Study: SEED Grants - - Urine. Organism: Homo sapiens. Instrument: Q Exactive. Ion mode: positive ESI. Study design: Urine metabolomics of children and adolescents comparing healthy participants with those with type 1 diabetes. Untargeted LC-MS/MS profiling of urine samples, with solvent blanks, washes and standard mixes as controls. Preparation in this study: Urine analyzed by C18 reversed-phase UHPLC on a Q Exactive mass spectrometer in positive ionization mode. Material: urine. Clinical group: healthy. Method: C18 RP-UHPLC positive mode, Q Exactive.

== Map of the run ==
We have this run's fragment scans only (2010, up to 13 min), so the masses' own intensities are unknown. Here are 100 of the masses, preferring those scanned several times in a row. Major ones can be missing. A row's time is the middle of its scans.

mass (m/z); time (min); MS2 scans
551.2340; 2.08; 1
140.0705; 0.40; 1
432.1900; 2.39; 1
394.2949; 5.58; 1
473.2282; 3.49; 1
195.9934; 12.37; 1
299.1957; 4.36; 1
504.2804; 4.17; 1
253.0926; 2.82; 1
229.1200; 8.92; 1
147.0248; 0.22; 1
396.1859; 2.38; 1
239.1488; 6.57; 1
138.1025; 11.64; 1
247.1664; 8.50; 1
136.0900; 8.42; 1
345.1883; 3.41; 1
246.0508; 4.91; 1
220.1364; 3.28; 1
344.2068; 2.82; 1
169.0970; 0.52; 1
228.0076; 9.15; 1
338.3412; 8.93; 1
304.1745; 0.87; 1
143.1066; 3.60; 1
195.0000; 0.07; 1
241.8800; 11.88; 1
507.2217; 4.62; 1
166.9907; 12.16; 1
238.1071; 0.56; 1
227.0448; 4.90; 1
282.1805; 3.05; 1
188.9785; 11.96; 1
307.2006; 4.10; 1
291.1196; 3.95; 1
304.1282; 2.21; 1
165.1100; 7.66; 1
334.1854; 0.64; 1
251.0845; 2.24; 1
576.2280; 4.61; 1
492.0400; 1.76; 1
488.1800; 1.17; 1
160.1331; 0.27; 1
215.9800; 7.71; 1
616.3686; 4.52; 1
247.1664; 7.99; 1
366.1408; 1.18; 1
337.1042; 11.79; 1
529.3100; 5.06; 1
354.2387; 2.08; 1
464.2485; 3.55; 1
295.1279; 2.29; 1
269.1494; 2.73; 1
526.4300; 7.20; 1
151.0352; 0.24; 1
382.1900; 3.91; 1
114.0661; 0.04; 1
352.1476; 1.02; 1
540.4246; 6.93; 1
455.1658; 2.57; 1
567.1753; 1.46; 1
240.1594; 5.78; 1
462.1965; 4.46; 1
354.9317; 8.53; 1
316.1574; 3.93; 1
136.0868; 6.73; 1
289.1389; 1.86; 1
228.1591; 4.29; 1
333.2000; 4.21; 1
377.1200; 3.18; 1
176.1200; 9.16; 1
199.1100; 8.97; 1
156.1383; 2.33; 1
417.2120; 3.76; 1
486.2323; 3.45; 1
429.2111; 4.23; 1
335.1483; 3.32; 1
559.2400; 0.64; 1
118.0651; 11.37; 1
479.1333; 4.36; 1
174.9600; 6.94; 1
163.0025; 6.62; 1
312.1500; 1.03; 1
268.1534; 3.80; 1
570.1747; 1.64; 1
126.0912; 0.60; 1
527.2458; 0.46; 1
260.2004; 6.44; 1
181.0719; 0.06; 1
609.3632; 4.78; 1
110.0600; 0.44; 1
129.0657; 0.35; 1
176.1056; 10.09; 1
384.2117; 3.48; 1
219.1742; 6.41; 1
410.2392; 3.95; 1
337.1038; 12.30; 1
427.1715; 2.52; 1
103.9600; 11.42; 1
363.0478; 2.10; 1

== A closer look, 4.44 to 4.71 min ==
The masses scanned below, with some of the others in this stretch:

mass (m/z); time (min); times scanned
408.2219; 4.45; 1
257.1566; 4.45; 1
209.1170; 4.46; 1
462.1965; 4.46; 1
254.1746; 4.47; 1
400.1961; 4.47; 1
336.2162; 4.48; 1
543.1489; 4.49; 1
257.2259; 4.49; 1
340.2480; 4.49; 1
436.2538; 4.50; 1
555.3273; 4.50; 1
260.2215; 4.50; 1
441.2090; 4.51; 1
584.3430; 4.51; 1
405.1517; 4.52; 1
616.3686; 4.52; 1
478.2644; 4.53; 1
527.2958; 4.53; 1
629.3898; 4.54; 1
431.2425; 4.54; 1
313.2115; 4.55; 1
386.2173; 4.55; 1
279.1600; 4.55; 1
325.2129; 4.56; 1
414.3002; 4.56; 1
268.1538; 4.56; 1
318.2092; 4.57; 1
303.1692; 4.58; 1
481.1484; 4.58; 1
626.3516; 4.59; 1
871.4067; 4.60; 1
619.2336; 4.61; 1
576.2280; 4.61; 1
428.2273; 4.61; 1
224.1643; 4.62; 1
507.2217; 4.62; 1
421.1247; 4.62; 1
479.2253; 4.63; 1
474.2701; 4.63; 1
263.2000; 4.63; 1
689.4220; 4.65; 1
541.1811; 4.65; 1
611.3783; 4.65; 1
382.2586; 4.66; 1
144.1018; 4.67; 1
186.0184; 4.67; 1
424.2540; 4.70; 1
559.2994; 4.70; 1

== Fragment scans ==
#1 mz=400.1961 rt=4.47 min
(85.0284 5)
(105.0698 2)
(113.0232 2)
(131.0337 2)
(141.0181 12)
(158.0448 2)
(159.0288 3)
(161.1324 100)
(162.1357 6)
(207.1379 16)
Likely CC(C)Cc1ccc(C(C)C(=O)OC2OC(C(=O)O)C(O)C(O)C2O)cc1 or a close isomer (C19H26O8, [M+NH4]+). (p = 0.71). Likely class: Organooxygen compounds.
Peaks:
- 207.1379: C13H19O2+
- 161.1324: C12H17+
- 141.0181: C6H5O4+
- 85.0284: C4H5O2+

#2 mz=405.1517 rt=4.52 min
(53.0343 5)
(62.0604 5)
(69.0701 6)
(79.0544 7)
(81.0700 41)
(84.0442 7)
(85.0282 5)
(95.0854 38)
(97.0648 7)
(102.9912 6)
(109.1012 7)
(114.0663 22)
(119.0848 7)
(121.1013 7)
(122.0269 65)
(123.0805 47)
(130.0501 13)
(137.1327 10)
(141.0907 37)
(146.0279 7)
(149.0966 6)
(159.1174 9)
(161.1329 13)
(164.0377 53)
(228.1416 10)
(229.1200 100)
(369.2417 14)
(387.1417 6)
Elutes with scan 1, and together they fit one molecule, C19H26O8, as [M+NH4]+ there and [M+Na]+ here. That would make the ion C19H26NaO8+.
Peaks:
- 387.1417: C19H24NaO7+
- 229.1200: C13H18NaO2+
- 161.1329: C12H17+
- 159.1174: C12H15+
- 149.0966: C10H13O+
- 141.0907: C8H13O2+
- 137.1327: C10H17+
- 123.0805: C8H11O+
- 121.1013: C9H13+
- 119.0848: C9H11+
- 109.1012: C8H13+
- 97.0648: C6H9O+
- 95.0854: C7H11+
- 85.0282: C4H5O2+
- 81.0700: C6H9+
- 79.0544: C6H7+
- 69.0701: C5H9+
Possible structures for C19H26O8 [M+Na]+ (probability):
- CC(C)Cc1ccc(C(C)C(=O)OC2OC(C(=O)O)C(O)C(O)C2O)cc1: 0.35
- something else: 0.65

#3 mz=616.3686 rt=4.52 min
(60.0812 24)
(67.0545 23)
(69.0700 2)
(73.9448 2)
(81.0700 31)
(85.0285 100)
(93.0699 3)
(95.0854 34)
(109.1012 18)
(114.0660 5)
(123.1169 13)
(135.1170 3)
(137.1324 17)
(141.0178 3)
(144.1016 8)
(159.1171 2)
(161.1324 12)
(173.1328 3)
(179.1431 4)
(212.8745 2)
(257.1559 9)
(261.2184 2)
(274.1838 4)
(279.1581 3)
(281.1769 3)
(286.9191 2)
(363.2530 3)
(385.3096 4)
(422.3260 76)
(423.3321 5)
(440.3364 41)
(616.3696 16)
C31H54NO11+; most likely C31H53NO11 as [M+H]+. No structure assigned. (p = 0.88).
Peaks:
- 616.3696: C31H54NO11+ precursor
- 440.3364: C25H46NO5+
- 422.3260: C25H44NO4+
- 179.1431: C12H19O+
- 161.1324: C12H17+
- 144.1016: C7H14NO2+
- 137.1324: C10H17+
- 123.1169: C9H15+
- 109.1012: C8H13+
- 95.0854: C7H11+
- 85.0285: C4H5O2+
- 81.0700: C6H9+
- 67.0545: C5H7+
- 60.0812: C3H10N+

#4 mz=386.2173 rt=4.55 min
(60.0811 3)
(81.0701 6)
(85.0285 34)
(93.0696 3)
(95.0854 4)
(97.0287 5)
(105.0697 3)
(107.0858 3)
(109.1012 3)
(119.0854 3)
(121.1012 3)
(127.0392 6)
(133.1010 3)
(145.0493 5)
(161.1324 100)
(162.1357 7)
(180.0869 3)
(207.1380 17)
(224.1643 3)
C19H32NO7+; most likely C19H28O7 as [M+NH4]+. No structure assigned. (p = 0.79).
Peaks:
- 207.1380: C13H19O2+
- 161.1324: C12H17+
- 145.0493: C6H9O4+
- 127.0392: C6H7O3+
- 97.0287: C5H5O2+
- 95.0854: C7H11+
- 85.0285: C4H5O2+
- 81.0701: C6H9+
Possible structures for C19H28O7 [M+NH4]+ (probability):
- CC(C)Cc1ccc(C(C)C(=O)OC2OC(CO)C(O)C(O)C2O)cc1: 0.21
- something else: 0.79

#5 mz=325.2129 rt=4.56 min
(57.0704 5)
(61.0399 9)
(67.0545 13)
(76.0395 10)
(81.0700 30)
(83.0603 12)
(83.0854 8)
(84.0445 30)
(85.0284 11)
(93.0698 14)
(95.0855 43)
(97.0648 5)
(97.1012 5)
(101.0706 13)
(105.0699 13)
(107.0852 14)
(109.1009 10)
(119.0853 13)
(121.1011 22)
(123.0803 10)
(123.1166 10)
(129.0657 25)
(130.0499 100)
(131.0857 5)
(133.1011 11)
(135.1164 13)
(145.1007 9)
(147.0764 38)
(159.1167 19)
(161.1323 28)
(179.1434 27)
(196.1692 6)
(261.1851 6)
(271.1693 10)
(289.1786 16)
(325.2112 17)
C17H29N2O4+; most likely C17H28N2O4 as [M+H]+. No structure assigned. (p = 0.84). Likely class: Carboxylic acids and derivatives.
Peaks:
- 325.2112: C17H29N2O4+ precursor
- 196.1692: C12H22NO+
- 179.1434: C12H19O+
- 161.1323: C12H17+
- 159.1167: C12H15+
- 147.0764: C5H11N2O3+
- 145.1007: C11H13+
- 135.1164: C10H15+
- 133.1011: C10H13+
- 131.0857: C10H11+
- 130.0499: C5H8NO3+
- 129.0657: C5H9N2O2+
- 123.1166: C9H15+
- 123.0803: C8H11O+
- 121.1011: C9H13+
- 119.0853: C9H11+
- 109.1009: C8H13+
- 107.0852: C8H11+
- 105.0699: C8H9+
- 101.0706: C4H9N2O+
- 97.1012: C7H13+
- 97.0648: C6H9O+
- 95.0855: C7H11+
- 93.0698: C7H9+
- 85.0284: C4H5O2+
- 84.0445: C4H6NO+
- 83.0854: C6H11+
- 83.0603: C4H7N2+
- 81.0700: C6H9+
- 76.0395: C2H6NO2+
- 67.0545: C5H7+
- 57.0704: C4H9+

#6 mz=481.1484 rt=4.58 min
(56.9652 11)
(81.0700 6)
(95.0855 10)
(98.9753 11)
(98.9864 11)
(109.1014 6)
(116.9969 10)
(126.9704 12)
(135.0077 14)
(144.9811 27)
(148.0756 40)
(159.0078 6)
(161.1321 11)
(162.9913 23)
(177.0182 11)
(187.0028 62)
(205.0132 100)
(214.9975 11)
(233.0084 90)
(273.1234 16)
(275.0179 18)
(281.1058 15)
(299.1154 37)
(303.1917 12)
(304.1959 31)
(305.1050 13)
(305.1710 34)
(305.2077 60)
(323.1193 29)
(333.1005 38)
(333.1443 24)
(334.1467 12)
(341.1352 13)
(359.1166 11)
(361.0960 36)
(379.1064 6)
Likely metal adduct ion. (p = 0.53)

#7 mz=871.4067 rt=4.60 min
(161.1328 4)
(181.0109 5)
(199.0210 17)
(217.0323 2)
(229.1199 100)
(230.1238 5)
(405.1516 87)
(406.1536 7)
Ion formula probably C44H64NaO16+. (p = 0.67).
Peaks:
- 405.1516: C19H26NaO8+
- 229.1199: C13H18NaO2+
- 199.0210: C6H8NaO6+
- 181.0109: C6H6NaO5+
- 161.1328: C12H17+

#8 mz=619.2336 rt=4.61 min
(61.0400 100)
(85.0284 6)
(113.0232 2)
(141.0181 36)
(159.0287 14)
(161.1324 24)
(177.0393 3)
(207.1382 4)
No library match. Formula candidates: C26H39N2O15+, score 0.55. If right, neutral C26H35NO15, [M+NH4]+. Assuming C26H39N2O15+: fragments: 161.1324 C12H17+, 159.0287 C6H7O5+, 141.0181 C6H5O4+, 85.0284 C4H5O2+.

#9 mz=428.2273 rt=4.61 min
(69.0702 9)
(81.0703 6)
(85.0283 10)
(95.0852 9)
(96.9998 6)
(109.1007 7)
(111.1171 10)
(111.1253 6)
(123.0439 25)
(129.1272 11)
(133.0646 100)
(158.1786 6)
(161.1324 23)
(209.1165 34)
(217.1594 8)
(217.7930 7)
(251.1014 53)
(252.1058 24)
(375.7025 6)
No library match. Formula: undetermined. Small ions: 161.1324 C12H17+, 111.1171 C8H15+, 109.1007 C8H13+, 95.0852 C7H11+, 85.0283 C4H5O2+, 81.0703 C6H9+, 69.0702 C5H9+.

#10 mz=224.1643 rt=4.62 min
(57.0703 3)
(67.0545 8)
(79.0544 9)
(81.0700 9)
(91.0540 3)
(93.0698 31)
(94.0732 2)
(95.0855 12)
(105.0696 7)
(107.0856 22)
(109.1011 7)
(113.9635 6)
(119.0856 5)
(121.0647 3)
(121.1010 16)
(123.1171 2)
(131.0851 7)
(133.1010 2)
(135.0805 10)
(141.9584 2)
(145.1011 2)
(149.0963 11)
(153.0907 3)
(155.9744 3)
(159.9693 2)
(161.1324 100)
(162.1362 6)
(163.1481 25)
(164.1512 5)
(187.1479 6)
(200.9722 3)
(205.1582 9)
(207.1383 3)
C13H22NO2+; most likely C13H18O2 as [M+NH4]+. No structure assigned. (p = 0.79).
Peaks:
- 163.1481: C12H19+
- 161.1324: C12H17+
- 149.0963: C10H13O+
- 135.0805: C9H11O+
- 131.0851: C10H11+
- 121.1010: C9H13+
- 119.0856: C9H11+
- 109.1011: C8H13+
- 107.0856: C8H11+
- 105.0696: C8H9+
- 95.0855: C7H11+
- 93.0698: C7H9+
- 81.0700: C6H9+
- 79.0544: C6H7+
- 67.0545: C5H7+

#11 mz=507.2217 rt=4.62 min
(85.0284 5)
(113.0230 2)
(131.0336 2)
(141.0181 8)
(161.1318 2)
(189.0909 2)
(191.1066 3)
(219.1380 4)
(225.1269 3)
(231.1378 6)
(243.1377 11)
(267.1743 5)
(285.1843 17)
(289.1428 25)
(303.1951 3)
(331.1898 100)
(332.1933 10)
Ion formula C26H35O10+; adduct and structure open. (p = 0.93).
Peaks:
- 331.1898: C20H27O4+
- 289.1428: C17H21O4+
- 285.1843: C19H25O2+
- 267.1743: C19H23O+
- 243.1377: C16H19O2+
- 231.1378: C15H19O2+
- 219.1380: C14H19O2+
- 141.0181: C6H5O4+
- 85.0284: C4H5O2+

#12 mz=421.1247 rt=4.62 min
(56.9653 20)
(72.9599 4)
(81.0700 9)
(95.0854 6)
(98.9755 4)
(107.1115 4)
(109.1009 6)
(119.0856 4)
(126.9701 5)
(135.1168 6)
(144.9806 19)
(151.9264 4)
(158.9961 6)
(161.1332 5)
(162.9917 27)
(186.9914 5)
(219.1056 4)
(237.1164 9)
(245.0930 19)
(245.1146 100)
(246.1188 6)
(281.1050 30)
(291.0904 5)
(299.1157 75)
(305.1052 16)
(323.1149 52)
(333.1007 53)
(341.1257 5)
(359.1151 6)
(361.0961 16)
Ion formula probably C19H26KO8+. This ion alone may not settle the call. Some main peaks are unassigned, so the spectrum may be mixed.

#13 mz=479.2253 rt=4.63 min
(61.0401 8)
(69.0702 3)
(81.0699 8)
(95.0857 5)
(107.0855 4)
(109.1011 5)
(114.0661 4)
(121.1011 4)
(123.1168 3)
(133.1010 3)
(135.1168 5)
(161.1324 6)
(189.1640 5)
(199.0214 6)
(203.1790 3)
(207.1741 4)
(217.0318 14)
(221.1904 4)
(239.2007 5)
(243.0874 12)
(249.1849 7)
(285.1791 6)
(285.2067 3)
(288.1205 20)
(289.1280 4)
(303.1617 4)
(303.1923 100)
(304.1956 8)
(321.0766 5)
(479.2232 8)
C23H36NaO9+; most likely C23H36O9 as [M+Na]+. No structure assigned. A better scan would help confirm this. (p = 0.86).
Peaks:
- 479.2232: C23H36NaO9+ precursor
- 303.1923: C17H28NaO3+
- 288.1205: C13H20O7+•
- 249.1849: C16H25O2+
- 243.0874: C11H15O6+
- 239.2007: C15H27O2+
- 217.0318: C6H10NaO7+
- 207.1741: C14H23O+
- 199.0214: C6H8NaO6+
- 189.1640: C14H21+
- 161.1324: C12H17+
- 135.1168: C10H15+
- 109.1011: C8H13+
- 95.0857: C7H11+
- 81.0699: C6H9+

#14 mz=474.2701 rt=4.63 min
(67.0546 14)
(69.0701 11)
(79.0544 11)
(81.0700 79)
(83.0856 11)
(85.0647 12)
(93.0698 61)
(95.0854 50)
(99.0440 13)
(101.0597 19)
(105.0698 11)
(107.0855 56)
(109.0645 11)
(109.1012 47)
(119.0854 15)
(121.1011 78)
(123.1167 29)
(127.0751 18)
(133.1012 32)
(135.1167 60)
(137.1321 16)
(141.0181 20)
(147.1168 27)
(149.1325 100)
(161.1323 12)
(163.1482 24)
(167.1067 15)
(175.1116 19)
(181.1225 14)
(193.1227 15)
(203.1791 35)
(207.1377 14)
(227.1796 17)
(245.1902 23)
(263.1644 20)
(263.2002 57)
Elutes with scan 13, and the two masses fit one molecule, C23H36O9, as [M+Na]+ there and [M+NH4]+ here. So this ion is probably C23H40NO9+.
Peaks:
- 263.2002: C17H27O2+
- 263.1644: C16H23O3+
- 245.1902: C17H25O+
- 227.1796: C17H23+
- 207.1377: C13H19O2+
- 203.1791: C15H23+
- 193.1227: C12H17O2+
- 181.1225: C11H17O2+
- 175.1116: C12H15O+
- 167.1067: C10H15O2+
- 163.1482: C12H19+
- 161.1323: C12H17+
- 149.1325: C11H17+
- 147.1168: C11H15+
- 141.0181: C6H5O4+
- 137.1321: C10H17+
- 135.1167: C10H15+
- 133.1012: C10H13+
- 127.0751: C7H11O2+
- 123.1167: C9H15+
- 121.1011: C9H13+
- 119.0854: C9H11+
- 109.1012: C8H13+
- 109.0645: C7H9O+
- 107.0855: C8H11+
- 105.0698: C8H9+
- 101.0597: C5H9O2+
- 99.0440: C5H7O2+
- 95.0854: C7H11+
- 93.0698: C7H9+
- 85.0647: C5H9O+
- 83.0856: C6H11+
- 81.0700: C6H9+
- 79.0544: C6H7+
- 69.0701: C5H9+
- 67.0546: C5H7+

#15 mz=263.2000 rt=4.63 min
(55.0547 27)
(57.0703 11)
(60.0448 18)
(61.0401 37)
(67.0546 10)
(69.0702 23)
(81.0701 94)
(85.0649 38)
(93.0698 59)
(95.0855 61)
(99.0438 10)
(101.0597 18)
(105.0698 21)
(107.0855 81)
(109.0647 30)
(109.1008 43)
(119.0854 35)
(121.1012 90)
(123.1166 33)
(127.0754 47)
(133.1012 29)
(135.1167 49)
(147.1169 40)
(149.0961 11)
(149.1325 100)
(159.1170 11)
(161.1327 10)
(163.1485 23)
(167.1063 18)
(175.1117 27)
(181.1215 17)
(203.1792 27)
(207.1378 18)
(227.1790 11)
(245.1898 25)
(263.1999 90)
Ion formula C17H27O2+; adduct and structure open. (p = 1.00).
Peaks:
- 263.1999: C17H27O2+ precursor
- 245.1898: C17H25O+
- 227.1790: C17H23+
- 207.1378: C13H19O2+
- 203.1792: C15H23+
- 181.1215: C11H17O2+
- 175.1117: C12H15O+
- 167.1063: C10H15O2+
- 163.1485: C12H19+
- 161.1327: C12H17+
- 159.1170: C12H15+
- 149.1325: C11H17+
- 149.0961: C10H13O+
- 147.1169: C11H15+
- 135.1167: C10H15+
- 133.1012: C10H13+
- 127.0754: C7H11O2+
- 123.1166: C9H15+
- 121.1012: C9H13+
- 119.0854: C9H11+
- 109.1008: C8H13+
- 109.0647: C7H9O+
- 107.0855: C8H11+
- 105.0698: C8H9+
- 101.0597: C5H9O2+
- 99.0438: C5H7O2+
- 95.0855: C7H11+
- 93.0698: C7H9+
- 85.0649: C5H9O+
- 81.0701: C6H9+
- 69.0702: C5H9+
- 67.0546: C5H7+
- 57.0703: C4H9+
- 55.0547: C4H7+

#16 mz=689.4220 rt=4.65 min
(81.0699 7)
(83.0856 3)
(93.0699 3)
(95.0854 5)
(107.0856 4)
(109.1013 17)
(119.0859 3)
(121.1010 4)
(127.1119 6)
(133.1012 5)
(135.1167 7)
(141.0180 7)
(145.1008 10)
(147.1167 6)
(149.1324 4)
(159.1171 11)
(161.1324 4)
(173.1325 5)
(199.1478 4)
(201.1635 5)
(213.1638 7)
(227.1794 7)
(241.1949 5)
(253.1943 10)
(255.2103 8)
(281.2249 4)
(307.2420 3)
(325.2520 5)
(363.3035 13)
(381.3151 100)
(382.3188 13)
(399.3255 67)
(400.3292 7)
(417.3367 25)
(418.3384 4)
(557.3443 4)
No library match. Formula candidates: C37H62NaO10+, score 0.21. Small ions: 159.1171 C12H15+, 147.1167 C11H15+, 145.1008 C11H13+, 135.1167 C10H15+, 133.1012 C10H13+, 127.1119 C8H15O+, 109.1013 C8H13+, 81.0699 C6H9+.

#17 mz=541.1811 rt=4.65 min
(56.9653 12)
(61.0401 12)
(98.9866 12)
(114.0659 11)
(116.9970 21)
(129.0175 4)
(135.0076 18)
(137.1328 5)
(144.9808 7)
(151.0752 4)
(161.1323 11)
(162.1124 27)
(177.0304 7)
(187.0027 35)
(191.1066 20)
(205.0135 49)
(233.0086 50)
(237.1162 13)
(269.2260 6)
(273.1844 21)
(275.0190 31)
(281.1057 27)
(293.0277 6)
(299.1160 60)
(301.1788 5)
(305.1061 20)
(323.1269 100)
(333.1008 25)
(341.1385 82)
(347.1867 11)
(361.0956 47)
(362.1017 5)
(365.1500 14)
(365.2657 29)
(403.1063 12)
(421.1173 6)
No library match. Formula candidates: C27H29N2O10+, score 0.19. Losses from the precursor: C6H8O6 to 365.1500. Small ions: 162.1124 C7H16NO3+, 161.1323 C12H17+, 114.0659 C4H8N3O+.

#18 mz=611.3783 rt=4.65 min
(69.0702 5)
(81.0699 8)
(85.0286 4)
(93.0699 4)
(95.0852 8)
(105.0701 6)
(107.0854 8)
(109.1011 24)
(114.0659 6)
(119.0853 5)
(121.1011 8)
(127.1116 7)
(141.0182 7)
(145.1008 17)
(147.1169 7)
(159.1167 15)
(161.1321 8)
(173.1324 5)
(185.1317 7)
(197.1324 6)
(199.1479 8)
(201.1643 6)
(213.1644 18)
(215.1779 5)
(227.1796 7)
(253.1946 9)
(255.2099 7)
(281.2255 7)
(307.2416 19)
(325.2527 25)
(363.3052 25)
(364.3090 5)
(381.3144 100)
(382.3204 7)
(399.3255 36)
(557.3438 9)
Ion formula C33H55O10+; adduct and structure open. (p = 0.93).
Peaks:
- 399.3255: C27H43O2+
- 381.3144: C27H41O+
- 325.2527: C23H33O+
- 307.2416: C23H31+
- 281.2255: C21H29+
- 255.2099: C19H27+
- 253.1946: C19H25+
- 227.1796: C17H23+
- 213.1644: C16H21+
- 201.1643: C15H21+
- 199.1479: C15H19+
- 197.1324: C15H17+
- 185.1317: C14H17+
- 173.1324: C13H17+
- 161.1321: C12H17+
- 159.1167: C12H15+
- 147.1169: C11H15+
- 145.1008: C11H13+
- 141.0182: C6H5O4+
- 127.1116: C8H15O+
- 121.1011: C9H13+
- 119.0853: C9H11+
- 109.1011: C8H13+
- 107.0854: C8H11+
- 105.0701: C8H9+
- 95.0852: C7H11+
- 81.0699: C6H9+
- 69.0702: C5H9+

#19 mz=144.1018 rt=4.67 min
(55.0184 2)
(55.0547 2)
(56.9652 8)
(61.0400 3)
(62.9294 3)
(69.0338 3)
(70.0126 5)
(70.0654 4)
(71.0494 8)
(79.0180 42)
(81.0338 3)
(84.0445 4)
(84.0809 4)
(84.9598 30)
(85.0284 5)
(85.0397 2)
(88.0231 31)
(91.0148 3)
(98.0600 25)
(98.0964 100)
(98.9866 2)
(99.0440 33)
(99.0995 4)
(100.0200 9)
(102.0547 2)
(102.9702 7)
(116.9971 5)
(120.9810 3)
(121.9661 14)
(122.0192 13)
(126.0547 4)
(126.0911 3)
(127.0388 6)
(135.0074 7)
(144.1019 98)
Ion formula C7H14NO2+; adduct and structure open. (p = 1.00).
Peaks:
- 144.1019: C7H14NO2+ precursor
- 99.0440: C5H7O2+
- 98.0964: C6H12N+
- 98.0600: C5H8NO+
- 85.0284: C4H5O2+
- 84.0445: C4H6NO+
- 79.0180: C5H3O+
- 71.0494: C4H7O+
- 70.0654: C4H8N+

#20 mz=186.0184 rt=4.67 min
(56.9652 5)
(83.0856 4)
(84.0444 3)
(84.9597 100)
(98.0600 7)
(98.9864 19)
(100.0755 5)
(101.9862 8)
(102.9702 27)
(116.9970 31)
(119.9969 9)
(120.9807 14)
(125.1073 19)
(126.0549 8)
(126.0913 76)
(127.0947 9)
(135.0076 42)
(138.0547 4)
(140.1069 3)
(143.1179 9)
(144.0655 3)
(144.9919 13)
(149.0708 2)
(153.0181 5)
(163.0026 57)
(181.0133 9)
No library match. Formula: undetermined.

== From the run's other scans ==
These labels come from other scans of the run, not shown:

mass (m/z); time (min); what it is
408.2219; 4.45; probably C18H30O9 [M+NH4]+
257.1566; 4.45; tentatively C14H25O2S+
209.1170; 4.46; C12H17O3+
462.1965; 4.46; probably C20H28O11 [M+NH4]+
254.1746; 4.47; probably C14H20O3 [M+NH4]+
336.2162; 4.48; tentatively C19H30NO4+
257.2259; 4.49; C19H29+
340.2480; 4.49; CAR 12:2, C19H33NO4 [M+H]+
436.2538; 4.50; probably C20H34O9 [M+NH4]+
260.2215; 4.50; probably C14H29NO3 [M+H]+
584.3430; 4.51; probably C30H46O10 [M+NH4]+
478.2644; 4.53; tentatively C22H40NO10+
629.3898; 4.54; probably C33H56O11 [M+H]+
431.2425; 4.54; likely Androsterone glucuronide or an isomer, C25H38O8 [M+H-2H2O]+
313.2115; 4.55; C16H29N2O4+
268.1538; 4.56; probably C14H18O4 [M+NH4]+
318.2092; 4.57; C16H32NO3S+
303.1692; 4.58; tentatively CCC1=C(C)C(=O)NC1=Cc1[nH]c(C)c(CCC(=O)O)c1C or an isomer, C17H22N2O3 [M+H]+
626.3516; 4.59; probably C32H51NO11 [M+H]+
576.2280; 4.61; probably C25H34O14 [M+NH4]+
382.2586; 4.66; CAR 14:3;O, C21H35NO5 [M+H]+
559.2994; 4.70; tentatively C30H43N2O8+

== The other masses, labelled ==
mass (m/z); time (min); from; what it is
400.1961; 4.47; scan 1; likely CC(C)Cc1ccc(C(C)C(=O)OC2OC(C(=O)O)C(O)C(O)C2O)cc1 or an isomer, C19H26O8 [M+NH4]+
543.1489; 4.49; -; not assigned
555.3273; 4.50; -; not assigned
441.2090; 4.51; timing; probably [M+Na]+ of the molecule that gives 436.2538 (C20H34O9)
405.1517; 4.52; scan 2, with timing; probably [M+Na]+ of the molecule that gives 400.1961 (C19H26O8)
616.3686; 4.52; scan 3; probably C31H53NO11 [M+H]+
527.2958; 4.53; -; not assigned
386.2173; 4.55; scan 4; probably C19H28O7 [M+NH4]+
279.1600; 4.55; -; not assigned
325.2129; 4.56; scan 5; probably C17H28N2O4 [M+H]+
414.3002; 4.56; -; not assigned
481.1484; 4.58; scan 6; probably a metal adduct ion
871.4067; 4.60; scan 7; tentatively C44H64NaO16+
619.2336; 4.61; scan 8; not assigned
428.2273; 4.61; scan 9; not assigned
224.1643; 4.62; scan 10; probably C13H18O2 [M+NH4]+
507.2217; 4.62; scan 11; C26H35O10+
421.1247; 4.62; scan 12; tentatively C19H26KO8+ (the spectrum may be mixed)
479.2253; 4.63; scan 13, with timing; probably [M+Na]+ of the molecule that gives 474.2701 (C23H36O9)
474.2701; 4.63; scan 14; probably C23H36O9 [M+NH4]+
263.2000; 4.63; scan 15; C17H27O2+
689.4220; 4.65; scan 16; not assigned
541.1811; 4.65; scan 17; not assigned
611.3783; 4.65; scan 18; C33H55O10+
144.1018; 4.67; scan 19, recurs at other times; C7H14NO2+ (perhaps background, or a peak's tail)
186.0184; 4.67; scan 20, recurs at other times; not assigned (perhaps background, or a peak's tail)
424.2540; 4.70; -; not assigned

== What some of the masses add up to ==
- At 4.47 min, 2 masses probably come from one molecule, likely CC(C)Cc1ccc(C(C)C(=O)OC2OC(C(=O)O)C(O)C(O)C2O)cc1 or an isomer (C19H26O8): 400.1961 [M+NH4]+ and 405.1517 [M+Na]+.
- At 4.50 min, 2 masses probably come from one molecule, C20H34O9: 436.2538 [M+NH4]+ and 441.2090 [M+Na]+.
- At 4.63 min, 2 masses probably come from one molecule, C23H36O9: 474.2701 [M+NH4]+ and 479.2253 [M+Na]+.